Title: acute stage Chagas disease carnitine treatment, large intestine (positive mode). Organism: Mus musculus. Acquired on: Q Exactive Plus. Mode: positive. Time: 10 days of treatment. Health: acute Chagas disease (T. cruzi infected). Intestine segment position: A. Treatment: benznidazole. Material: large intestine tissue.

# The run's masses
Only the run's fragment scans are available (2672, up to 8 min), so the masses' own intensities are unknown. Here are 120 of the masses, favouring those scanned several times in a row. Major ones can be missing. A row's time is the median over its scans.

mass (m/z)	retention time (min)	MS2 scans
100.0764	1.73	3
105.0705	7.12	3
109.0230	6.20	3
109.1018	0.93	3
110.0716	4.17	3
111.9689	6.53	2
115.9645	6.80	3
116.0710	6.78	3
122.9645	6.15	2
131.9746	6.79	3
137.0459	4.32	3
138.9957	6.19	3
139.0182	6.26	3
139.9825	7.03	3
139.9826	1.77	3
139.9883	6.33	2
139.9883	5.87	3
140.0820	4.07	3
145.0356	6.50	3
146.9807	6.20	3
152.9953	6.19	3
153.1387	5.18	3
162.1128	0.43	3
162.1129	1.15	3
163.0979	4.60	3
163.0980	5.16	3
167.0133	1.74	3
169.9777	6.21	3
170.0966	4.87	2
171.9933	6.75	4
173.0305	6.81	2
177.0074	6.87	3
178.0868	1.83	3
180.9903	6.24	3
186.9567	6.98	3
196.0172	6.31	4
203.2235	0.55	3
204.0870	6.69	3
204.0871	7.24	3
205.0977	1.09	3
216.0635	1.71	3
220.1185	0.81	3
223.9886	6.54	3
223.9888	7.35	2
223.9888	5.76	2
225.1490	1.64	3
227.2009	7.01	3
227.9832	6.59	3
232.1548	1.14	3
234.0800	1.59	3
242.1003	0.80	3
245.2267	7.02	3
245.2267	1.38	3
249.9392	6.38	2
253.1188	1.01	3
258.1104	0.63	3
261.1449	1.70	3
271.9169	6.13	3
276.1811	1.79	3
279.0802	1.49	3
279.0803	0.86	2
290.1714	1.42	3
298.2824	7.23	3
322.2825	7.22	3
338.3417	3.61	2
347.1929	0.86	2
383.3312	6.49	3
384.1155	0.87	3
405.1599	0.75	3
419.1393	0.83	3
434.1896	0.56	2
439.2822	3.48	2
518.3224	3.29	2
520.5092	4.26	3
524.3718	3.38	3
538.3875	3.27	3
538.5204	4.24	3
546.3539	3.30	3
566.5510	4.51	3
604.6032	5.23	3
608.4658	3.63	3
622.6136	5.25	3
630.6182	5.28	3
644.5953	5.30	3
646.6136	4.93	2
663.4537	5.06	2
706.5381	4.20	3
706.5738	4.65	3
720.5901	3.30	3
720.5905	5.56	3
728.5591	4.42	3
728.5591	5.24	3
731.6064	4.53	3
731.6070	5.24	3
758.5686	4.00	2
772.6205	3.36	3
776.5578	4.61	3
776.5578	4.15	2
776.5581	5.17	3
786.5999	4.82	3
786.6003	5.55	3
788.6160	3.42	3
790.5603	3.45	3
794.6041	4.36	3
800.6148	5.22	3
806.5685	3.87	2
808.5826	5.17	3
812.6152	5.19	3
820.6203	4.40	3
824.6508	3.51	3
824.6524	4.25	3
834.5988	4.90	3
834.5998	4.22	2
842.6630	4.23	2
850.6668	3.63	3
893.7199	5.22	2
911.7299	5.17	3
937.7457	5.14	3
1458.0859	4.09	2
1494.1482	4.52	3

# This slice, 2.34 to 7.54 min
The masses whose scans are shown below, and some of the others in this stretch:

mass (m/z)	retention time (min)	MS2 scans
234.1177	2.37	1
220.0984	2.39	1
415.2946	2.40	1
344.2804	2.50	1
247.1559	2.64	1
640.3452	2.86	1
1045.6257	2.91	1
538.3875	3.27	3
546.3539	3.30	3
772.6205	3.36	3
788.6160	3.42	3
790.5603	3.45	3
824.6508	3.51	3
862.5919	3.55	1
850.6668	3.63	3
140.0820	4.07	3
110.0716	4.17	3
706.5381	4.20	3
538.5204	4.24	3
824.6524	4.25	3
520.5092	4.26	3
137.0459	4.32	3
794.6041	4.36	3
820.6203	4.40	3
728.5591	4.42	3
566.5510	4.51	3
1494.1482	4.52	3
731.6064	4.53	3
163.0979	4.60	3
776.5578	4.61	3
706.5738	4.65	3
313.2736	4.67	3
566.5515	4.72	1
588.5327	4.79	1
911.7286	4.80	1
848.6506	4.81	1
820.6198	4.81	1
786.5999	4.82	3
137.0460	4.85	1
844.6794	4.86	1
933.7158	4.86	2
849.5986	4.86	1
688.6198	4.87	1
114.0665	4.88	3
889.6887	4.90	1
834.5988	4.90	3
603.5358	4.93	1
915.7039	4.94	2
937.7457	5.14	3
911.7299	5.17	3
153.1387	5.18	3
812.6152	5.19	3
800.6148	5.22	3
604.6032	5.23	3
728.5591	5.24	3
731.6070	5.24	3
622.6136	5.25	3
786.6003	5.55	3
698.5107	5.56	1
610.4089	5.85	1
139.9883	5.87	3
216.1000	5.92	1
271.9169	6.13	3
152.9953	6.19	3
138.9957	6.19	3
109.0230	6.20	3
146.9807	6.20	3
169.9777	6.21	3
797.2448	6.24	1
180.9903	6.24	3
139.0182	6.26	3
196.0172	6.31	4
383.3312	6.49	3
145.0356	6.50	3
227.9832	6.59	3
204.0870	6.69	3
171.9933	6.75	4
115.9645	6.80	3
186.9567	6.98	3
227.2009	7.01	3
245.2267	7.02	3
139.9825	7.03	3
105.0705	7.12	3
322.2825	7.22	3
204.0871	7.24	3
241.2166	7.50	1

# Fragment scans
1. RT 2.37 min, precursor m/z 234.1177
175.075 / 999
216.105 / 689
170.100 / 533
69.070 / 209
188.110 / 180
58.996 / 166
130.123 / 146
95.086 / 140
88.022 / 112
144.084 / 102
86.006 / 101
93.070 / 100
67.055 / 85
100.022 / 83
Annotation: Low-mass fragments fit 95.086 C7H11+, 69.070 C5H9+, 67.055 C5H7+.

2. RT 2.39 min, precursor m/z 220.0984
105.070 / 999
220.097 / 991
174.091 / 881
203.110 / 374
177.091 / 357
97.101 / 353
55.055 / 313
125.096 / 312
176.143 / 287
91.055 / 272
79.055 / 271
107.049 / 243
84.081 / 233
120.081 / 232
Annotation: The ion is C12H14NO3+. Likely class: Carboxylic acids and derivatives.
Peak assignments:
  55.055 = C4H7+
  79.055 = C6H7+
  84.081 = C5H10N+
  91.055 = C7H7+
  105.070 = C8H9+
  107.049 = C7H7O+
  120.081 = C8H10N+
  174.091 = C11H12NO+
  177.091 = C11H13O2+
  220.097 = C12H14NO3+ (precursor)

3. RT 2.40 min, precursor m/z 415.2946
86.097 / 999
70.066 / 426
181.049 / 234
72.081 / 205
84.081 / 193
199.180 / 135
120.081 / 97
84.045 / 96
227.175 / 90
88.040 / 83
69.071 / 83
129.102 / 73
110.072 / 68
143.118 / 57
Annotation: C20H39N4O5+; most likely C20H38N4O5 as [M+H]+. No structure assigned.
Peak assignments:
  69.071 = C5H9+
  70.066 = C4H8N+
  72.081 = C4H10N+
  84.045 = C4H6NO+
  84.081 = C5H10N+
  86.097 = C5H12N+
  88.040 = C3H6NO2+
  110.072 = C5H8N3+
  120.081 = C8H10N+
  129.102 = C6H13N2O+
  143.118 = C7H15N2O+
  181.049 = C9H9O4+
  199.180 = C11H23N2O+
  227.175 = C12H23N2O2+

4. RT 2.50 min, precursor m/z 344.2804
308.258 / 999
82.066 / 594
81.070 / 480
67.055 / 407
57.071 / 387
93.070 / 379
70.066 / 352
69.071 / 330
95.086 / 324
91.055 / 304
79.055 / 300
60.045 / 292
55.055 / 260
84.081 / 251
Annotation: Best ion formula, uncertain: C19H38NO4+.
Peak assignments:
  55.055 = C4H7+
  57.071 = C4H9+
  67.055 = C5H7+
  69.071 = C5H9+
  79.055 = C6H7+
  81.070 = C6H9+
  91.055 = C7H7+
  93.070 = C7H9+
  95.086 = C7H11+
  308.258 = C19H34NO2+

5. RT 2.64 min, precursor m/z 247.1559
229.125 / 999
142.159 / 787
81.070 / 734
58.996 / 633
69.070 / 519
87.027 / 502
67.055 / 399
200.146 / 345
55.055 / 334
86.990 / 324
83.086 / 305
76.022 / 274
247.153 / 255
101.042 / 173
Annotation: C12H24NO2S+; most likely C12H23NO2S as [M+H]+. No structure assigned. The selected precursor is its M+1 isotope peak.

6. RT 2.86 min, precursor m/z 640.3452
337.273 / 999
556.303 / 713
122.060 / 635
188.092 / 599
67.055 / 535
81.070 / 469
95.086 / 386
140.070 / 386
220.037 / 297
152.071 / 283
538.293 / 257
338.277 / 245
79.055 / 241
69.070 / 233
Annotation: C29H55NO12P+; most likely C29H54NO12P as [M+H]+. No structure assigned.
Structure candidates for C29H54NO12P [M+H]+, most likely first:
  CCCCCC=CCC=CCCCCCCCC(=O)OCC(O)COP(=O)(O)OCCNCC1(O)OCC(O)C(O)C1O: 39%
  CCCCCC=CCC=CCCCCCCCC(=O)OC(CO)COP(=O)(O)OCCNCC1(O)OCC(O)C(O)C1O: 27%
  Hexosyl LPE 18:2, CCCCCC=CCC=CCCCCCCCC(=O)OC(CO)COP(=O)(O)OCCNC1OC(CO)C(O)C(O)C1O: 6%
  something else: 28%
Peak assignments:
  67.055 = C5H7+
  69.070 = C5H9+
  79.055 = C6H7+
  81.070 = C6H9+
  95.086 = C7H11+
  122.060 = C7H8NO+
  140.070 = C7H10NO2+
  152.071 = C8H10NO2+
  188.092 = C8H14NO4+
  220.037 = C7H11NO5P+
  337.273 = C21H37O3+
  538.293 = C28H45NO7P+

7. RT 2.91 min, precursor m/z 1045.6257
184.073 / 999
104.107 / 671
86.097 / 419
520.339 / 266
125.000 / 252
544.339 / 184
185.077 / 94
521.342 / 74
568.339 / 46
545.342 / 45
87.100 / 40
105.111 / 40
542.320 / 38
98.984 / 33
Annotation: Low-mass fragments fit 104.107 C5H14NO+, 86.097 C5H12N+. Often a marker: 104.107 (choline); isomers are possible.

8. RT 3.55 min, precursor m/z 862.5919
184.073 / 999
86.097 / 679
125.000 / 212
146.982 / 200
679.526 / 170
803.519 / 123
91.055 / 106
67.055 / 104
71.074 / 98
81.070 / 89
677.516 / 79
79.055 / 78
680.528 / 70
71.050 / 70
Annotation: Best ion formula, uncertain: C47H86NNaO9P+. This ion alone may not settle the call.
Peak assignments:
  67.055 = C5H7+
  71.050 = C4H7O+
  79.055 = C6H7+
  81.070 = C6H9+
  86.097 = C5H12N+
  91.055 = C7H7+
  146.982 = C2H5NaO4P+
  803.519 = C44H77NaO9P+

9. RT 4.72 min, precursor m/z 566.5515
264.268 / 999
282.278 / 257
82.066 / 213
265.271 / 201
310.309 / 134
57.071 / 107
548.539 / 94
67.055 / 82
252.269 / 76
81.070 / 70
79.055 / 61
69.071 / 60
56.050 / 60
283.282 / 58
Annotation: Lipid: Cer 18:1;O2/18:0 (C36H71NO3, [M+H]+).
Peak assignments:
  56.050 = C3H6N+
  57.071 = C4H9+
  67.055 = C5H7+
  69.071 = C5H9+
  79.055 = C6H7+
  81.070 = C6H9+
  82.066 = C5H8N+
  252.269 = C17H34N+
  264.268 = C18H34N+
  282.278 = C18H36NO+
  548.539 = C36H70NO2+

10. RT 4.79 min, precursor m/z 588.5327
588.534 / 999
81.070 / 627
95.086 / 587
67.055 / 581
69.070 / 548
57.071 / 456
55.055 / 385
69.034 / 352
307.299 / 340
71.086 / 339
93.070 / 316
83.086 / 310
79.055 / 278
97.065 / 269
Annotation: Appears at about the same time as scan 9, and together they fit one molecule, C36H71NO3, as [M+H]+ there and [M+Na]+ here. So this ion is probably C36H71NNaO3+.
Peak assignments:
  55.055 = C4H7+
  57.071 = C4H9+
  67.055 = C5H7+
  69.034 = C4H5O+
  69.070 = C5H9+
  71.086 = C5H11+
  79.055 = C6H7+
  81.070 = C6H9+
  83.086 = C6H11+
  93.070 = C7H9+
  95.086 = C7H11+
  97.065 = C6H9O+
  588.534 = C36H71NNaO3+ (precursor)

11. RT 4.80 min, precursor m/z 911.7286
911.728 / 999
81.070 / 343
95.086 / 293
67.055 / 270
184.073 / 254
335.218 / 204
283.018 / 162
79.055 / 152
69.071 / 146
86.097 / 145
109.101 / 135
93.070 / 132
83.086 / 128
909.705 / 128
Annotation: Low-mass fragments fit 109.101 C8H13+, 95.086 C7H11+, 93.070 C7H9+, 86.097 C5H12N+, 83.086 C6H11+, 81.070 C6H9+, 79.055 C6H7+, 69.071 C5H9+, 67.055 C5H7+.

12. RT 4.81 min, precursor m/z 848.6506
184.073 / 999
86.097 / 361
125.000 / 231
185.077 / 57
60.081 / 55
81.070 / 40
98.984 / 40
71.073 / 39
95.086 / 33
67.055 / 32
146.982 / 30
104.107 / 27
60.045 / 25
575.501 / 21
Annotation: C50H91NO7P+; most likely C50H90NO7P as [M+H]+. No structure assigned.
Peak assignments:
  60.081 = C3H10N+
  81.070 = C6H9+
  86.097 = C5H12N+
  125.000 = C2H6O4P+
  184.073 = C5H15NO4P+

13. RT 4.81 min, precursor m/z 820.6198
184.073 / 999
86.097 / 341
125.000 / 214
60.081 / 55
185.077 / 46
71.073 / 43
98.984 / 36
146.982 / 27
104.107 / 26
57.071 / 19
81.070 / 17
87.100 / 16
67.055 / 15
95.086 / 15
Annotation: Likely the lipid PC O-40:6 (C48H86NO7P, [M+H]+).
Peak assignments:
  60.081 = C3H10N+
  86.097 = C5H12N+
  125.000 = C2H6O4P+
  184.073 = C5H15NO4P+

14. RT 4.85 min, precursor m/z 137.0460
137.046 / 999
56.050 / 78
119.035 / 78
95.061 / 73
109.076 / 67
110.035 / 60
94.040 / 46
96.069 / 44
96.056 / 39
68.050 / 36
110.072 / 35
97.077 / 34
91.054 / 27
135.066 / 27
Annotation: C5H5N4O+; most likely C5H4N4O as [M+H]+. No structure assigned.

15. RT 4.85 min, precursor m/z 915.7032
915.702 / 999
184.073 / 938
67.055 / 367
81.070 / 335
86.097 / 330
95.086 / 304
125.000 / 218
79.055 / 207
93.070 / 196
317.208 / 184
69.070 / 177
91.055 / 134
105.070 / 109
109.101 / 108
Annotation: Low-mass fragments fit 109.101 C8H13+, 105.070 C8H9+, 95.086 C7H11+, 93.070 C7H9+, 91.055 C7H7+, 86.097 C5H12N+, 81.070 C6H9+, 79.055 C6H7+, 69.070 C5H9+, 67.055 C5H7+.

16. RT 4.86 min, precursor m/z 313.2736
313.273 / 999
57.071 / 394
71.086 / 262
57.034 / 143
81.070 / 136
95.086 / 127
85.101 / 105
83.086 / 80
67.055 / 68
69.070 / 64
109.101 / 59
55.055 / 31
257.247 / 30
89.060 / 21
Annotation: Tentatively the lipid MG 16:0 (C19H38O4, [M+H-H2O]+).
Peak assignments:
  55.055 = C4H7+
  57.034 = C3H5O+
  57.071 = C4H9+
  67.055 = C5H7+
  69.070 = C5H9+
  71.086 = C5H11+
  81.070 = C6H9+
  83.086 = C6H11+
  85.101 = C6H13+
  95.086 = C7H11+
  109.101 = C8H13+
  257.247 = C16H33O2+
  313.273 = C19H37O3+ (precursor)

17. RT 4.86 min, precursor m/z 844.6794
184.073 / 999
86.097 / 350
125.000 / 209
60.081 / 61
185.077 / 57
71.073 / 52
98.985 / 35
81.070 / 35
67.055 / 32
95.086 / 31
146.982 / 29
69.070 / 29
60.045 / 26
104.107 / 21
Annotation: Low-mass fragments fit 86.097 C5H12N+, 60.081 C3H10N+.

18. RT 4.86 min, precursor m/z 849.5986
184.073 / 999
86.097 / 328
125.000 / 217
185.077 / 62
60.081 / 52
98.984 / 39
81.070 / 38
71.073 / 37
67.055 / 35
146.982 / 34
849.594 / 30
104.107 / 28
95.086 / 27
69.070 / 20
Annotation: Low-mass fragments fit 86.097 C5H12N+, 60.081 C3H10N+.

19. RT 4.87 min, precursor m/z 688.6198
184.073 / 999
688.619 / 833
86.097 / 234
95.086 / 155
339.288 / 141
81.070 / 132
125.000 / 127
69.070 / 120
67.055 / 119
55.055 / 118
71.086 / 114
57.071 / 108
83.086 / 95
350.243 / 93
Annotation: Low-mass fragments fit 95.086 C7H11+, 86.097 C5H12N+, 83.086 C6H11+, 81.070 C6H9+, 71.086 C5H11+, 69.070 C5H9+, 67.055 C5H7+, 57.071 C4H9+, 55.055 C4H7+.

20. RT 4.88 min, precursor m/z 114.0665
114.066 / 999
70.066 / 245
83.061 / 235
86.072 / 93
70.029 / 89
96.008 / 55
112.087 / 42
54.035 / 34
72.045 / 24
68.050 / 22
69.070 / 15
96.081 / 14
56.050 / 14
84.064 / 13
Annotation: The ion is C4H8N3O+.

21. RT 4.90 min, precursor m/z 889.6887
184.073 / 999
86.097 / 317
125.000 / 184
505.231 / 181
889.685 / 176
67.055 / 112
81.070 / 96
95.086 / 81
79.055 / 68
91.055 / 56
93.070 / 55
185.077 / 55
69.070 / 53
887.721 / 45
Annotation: Low-mass fragments fit 95.086 C7H11+, 93.070 C7H9+, 91.055 C7H7+, 86.097 C5H12N+, 81.070 C6H9+, 79.055 C6H7+, 69.070 C5H9+, 67.055 C5H7+.

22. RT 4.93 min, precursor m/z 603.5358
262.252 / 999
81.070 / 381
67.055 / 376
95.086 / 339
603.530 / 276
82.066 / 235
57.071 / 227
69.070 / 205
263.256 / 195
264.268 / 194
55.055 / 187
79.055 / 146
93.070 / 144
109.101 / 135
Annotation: Low-mass fragments fit 109.101 C8H13+, 95.086 C7H11+, 93.070 C7H9+, 82.066 C5H8N+, 81.070 C6H9+, 79.055 C6H7+, 69.070 C5H9+, 67.055 C5H7+, 57.071 C4H9+, 55.055 C4H7+.

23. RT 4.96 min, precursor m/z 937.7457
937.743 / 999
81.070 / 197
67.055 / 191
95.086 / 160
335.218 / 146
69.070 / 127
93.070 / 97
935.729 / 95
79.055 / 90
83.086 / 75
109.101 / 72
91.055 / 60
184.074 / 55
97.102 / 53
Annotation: Low-mass fragments fit 109.101 C8H13+, 97.102 C7H13+, 95.086 C7H11+, 93.070 C7H9+, 91.055 C7H7+, 83.086 C6H11+, 81.070 C6H9+, 79.055 C6H7+, 69.070 C5H9+, 67.055 C5H7+. Often a marker: 91.055 (benzyl or tropylium); isomers are possible.

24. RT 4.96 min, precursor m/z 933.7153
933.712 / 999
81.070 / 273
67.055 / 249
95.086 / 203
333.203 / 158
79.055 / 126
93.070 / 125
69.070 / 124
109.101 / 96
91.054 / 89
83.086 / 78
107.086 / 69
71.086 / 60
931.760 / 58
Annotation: Low-mass fragments fit 109.101 C8H13+, 107.086 C8H11+, 95.086 C7H11+, 93.070 C7H9+, 91.054 C7H7+, 83.086 C6H11+, 81.070 C6H9+, 79.055 C6H7+, 71.086 C5H11+, 69.070 C5H9+, 67.055 C5H7+. Often a marker: 91.054 (benzyl or tropylium); isomers are possible.

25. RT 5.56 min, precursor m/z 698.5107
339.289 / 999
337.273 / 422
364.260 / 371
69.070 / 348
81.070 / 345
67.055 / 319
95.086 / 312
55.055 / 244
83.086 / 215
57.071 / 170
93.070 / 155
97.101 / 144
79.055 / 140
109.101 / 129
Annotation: Low-mass fragments fit 109.101 C8H13+, 97.101 C7H13+, 95.086 C7H11+, 93.070 C7H9+, 83.086 C6H11+, 81.070 C6H9+, 79.055 C6H7+, 69.070 C5H9+, 67.055 C5H7+, 57.071 C4H9+, 55.055 C4H7+.

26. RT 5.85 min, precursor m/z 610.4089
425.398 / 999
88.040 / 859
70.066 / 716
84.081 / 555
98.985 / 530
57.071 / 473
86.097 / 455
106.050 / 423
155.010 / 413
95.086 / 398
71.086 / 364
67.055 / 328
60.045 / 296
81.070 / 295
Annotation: Tentatively the lipid LPS 24:0 (C30H60NO9P, [M+H]+). This scan alone may not settle the call.
Peak assignments:
  57.071 = C4H9+
  60.045 = C2H6NO+
  67.055 = C5H7+
  70.066 = C4H8N+
  71.086 = C5H11+
  81.070 = C6H9+
  84.081 = C5H10N+
  86.097 = C5H12N+
  88.040 = C3H6NO2+
  95.086 = C7H11+
  98.985 = H4O4P+
  106.050 = C3H8NO3+
  155.010 = C3H8O5P+
  425.398 = C27H53O3+

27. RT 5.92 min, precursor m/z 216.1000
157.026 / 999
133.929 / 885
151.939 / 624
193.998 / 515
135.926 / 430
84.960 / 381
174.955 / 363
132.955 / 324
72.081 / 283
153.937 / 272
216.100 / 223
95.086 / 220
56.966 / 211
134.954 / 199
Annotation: Neutral losses: C3H9N to 157.026. Low-mass fragments fit 95.086 C7H11+, 72.081 C4H10N+.

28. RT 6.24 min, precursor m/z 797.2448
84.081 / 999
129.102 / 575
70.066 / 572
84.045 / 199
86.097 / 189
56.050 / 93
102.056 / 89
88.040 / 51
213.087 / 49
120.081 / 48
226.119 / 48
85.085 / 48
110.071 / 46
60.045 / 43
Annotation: Low-mass fragments fit 102.056 C4H8NO2+, 88.040 C3H6NO2+, 86.097 C5H12N+, 84.081 C5H10N+, 84.045 C4H6NO+, 70.066 C4H8N+, 56.050 C3H6N+. Often a marker: 86.097 (leucine or isoleucine immonium), 84.081 (lysine or pipecolate immonium), 84.045 (glutamate or glutamine fragment); isomers are possible.

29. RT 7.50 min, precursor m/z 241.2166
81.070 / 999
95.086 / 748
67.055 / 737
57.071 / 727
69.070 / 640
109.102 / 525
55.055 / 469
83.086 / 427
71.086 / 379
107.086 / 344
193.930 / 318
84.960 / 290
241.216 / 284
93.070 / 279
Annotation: Tentatively the lipid FA 15:1 (C15H28O2, [M+H]+).
Peak assignments:
  55.055 = C4H7+
  57.071 = C4H9+
  67.055 = C5H7+
  69.070 = C5H9+
  71.086 = C5H11+
  81.070 = C6H9+
  83.086 = C6H11+
  93.070 = C7H9+
  95.086 = C7H11+
  107.086 = C8H11+
  109.102 = C8H13+
  241.216 = C15H29O2+ (precursor)

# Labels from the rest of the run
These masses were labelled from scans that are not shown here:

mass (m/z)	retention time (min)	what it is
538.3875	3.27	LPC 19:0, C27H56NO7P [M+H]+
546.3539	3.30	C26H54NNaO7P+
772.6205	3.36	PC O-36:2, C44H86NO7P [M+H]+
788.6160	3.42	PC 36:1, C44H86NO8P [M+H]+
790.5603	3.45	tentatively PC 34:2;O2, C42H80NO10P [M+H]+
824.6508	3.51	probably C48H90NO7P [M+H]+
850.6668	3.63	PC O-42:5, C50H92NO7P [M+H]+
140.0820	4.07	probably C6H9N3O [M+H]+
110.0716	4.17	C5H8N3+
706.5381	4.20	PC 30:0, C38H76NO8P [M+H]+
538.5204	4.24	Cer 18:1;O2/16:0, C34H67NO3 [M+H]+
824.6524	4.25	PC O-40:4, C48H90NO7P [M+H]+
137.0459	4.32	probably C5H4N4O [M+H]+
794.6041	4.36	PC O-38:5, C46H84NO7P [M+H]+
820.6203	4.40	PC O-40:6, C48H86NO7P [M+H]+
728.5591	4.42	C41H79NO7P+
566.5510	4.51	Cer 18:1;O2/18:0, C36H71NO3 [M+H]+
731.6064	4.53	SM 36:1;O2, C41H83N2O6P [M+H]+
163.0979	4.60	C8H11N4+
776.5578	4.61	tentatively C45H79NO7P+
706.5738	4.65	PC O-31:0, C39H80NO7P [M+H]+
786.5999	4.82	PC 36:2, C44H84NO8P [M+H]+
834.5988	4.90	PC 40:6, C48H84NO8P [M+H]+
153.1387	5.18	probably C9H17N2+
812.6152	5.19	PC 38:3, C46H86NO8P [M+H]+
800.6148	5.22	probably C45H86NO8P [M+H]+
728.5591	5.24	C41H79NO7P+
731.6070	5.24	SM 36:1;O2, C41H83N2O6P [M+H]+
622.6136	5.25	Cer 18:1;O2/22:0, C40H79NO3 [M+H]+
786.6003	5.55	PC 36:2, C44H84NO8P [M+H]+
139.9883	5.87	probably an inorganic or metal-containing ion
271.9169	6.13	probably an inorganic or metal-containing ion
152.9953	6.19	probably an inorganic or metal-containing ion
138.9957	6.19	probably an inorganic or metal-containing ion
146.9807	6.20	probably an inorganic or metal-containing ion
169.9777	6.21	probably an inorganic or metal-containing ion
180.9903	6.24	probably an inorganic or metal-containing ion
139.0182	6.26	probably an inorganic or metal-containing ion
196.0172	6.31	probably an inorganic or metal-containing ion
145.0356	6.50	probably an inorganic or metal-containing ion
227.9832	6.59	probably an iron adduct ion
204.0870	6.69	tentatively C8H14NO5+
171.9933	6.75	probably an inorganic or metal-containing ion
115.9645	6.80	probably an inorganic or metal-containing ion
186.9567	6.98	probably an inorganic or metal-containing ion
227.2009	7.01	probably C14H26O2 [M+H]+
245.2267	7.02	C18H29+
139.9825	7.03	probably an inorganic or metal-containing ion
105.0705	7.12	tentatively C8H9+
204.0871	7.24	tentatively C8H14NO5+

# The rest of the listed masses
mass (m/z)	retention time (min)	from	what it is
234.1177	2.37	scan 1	unknown
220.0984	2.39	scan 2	C12H14NO3+
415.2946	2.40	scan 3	probably C20H38N4O5 [M+H]+
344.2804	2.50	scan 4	tentatively C19H38NO4+
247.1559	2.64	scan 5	perhaps an isotope peak of C12H24NO2S+
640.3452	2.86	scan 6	probably C29H54NO12P [M+H]+
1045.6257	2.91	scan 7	unknown
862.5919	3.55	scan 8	tentatively C47H86NNaO9P+
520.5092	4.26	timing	probably [M+H-H2O]+ of the molecule that gives 538.5204 (Cer 18:1;O2/16:0)
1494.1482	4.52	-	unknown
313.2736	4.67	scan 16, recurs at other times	tentatively MG 16:0, C19H38O4 [M+H-H2O]+ (perhaps background, or a peak's tail)
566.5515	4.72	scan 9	Cer 18:1;O2/18:0, C36H71NO3 [M+H]+
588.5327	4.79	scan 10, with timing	probably [M+Na]+ of the molecule that gives 566.5515 (Cer 18:1;O2/18:0)
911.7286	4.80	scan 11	unknown
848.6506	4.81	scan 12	probably C50H90NO7P [M+H]+
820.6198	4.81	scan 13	likely PC O-40:6, C48H86NO7P [M+H]+
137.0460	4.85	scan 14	probably C5H4N4O [M+H]+
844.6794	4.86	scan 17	unknown
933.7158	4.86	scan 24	unknown
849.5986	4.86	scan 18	unknown
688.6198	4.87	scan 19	unknown
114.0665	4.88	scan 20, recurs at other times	probably C4H8N3O+ (perhaps background, or a peak's tail)
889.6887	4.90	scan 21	unknown
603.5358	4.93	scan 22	unknown
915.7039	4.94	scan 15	unknown
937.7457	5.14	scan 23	unknown
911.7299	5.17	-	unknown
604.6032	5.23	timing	probably [M+H-H2O]+ of the molecule that gives 622.6136 (Cer 18:1;O2/22:0)
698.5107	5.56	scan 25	unknown
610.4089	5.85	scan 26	tentatively LPS 24:0, C30H60NO9P [M+H]+
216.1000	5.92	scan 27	unknown
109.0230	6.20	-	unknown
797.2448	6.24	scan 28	unknown
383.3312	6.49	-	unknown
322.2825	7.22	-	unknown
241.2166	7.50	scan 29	tentatively FA 15:1, C15H28O2 [M+H]+

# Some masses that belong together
- At 4.24 min, 2 masses probably come from one molecule, Cer 18:1;O2/16:0 (C34H67NO3): 538.5204 [M+H]+ and 520.5092 [M+H-H2O]+.
- At 4.72 min, 2 masses probably come from one molecule, Cer 18:1;O2/18:0 (C36H71NO3): 566.5515 [M+H]+ and 588.5327 [M+Na]+.
- At 5.25 min, 2 masses probably come from one molecule, Cer 18:1;O2/22:0 (C40H79NO3): 622.6136 [M+H]+ and 604.6032 [M+H-H2O]+.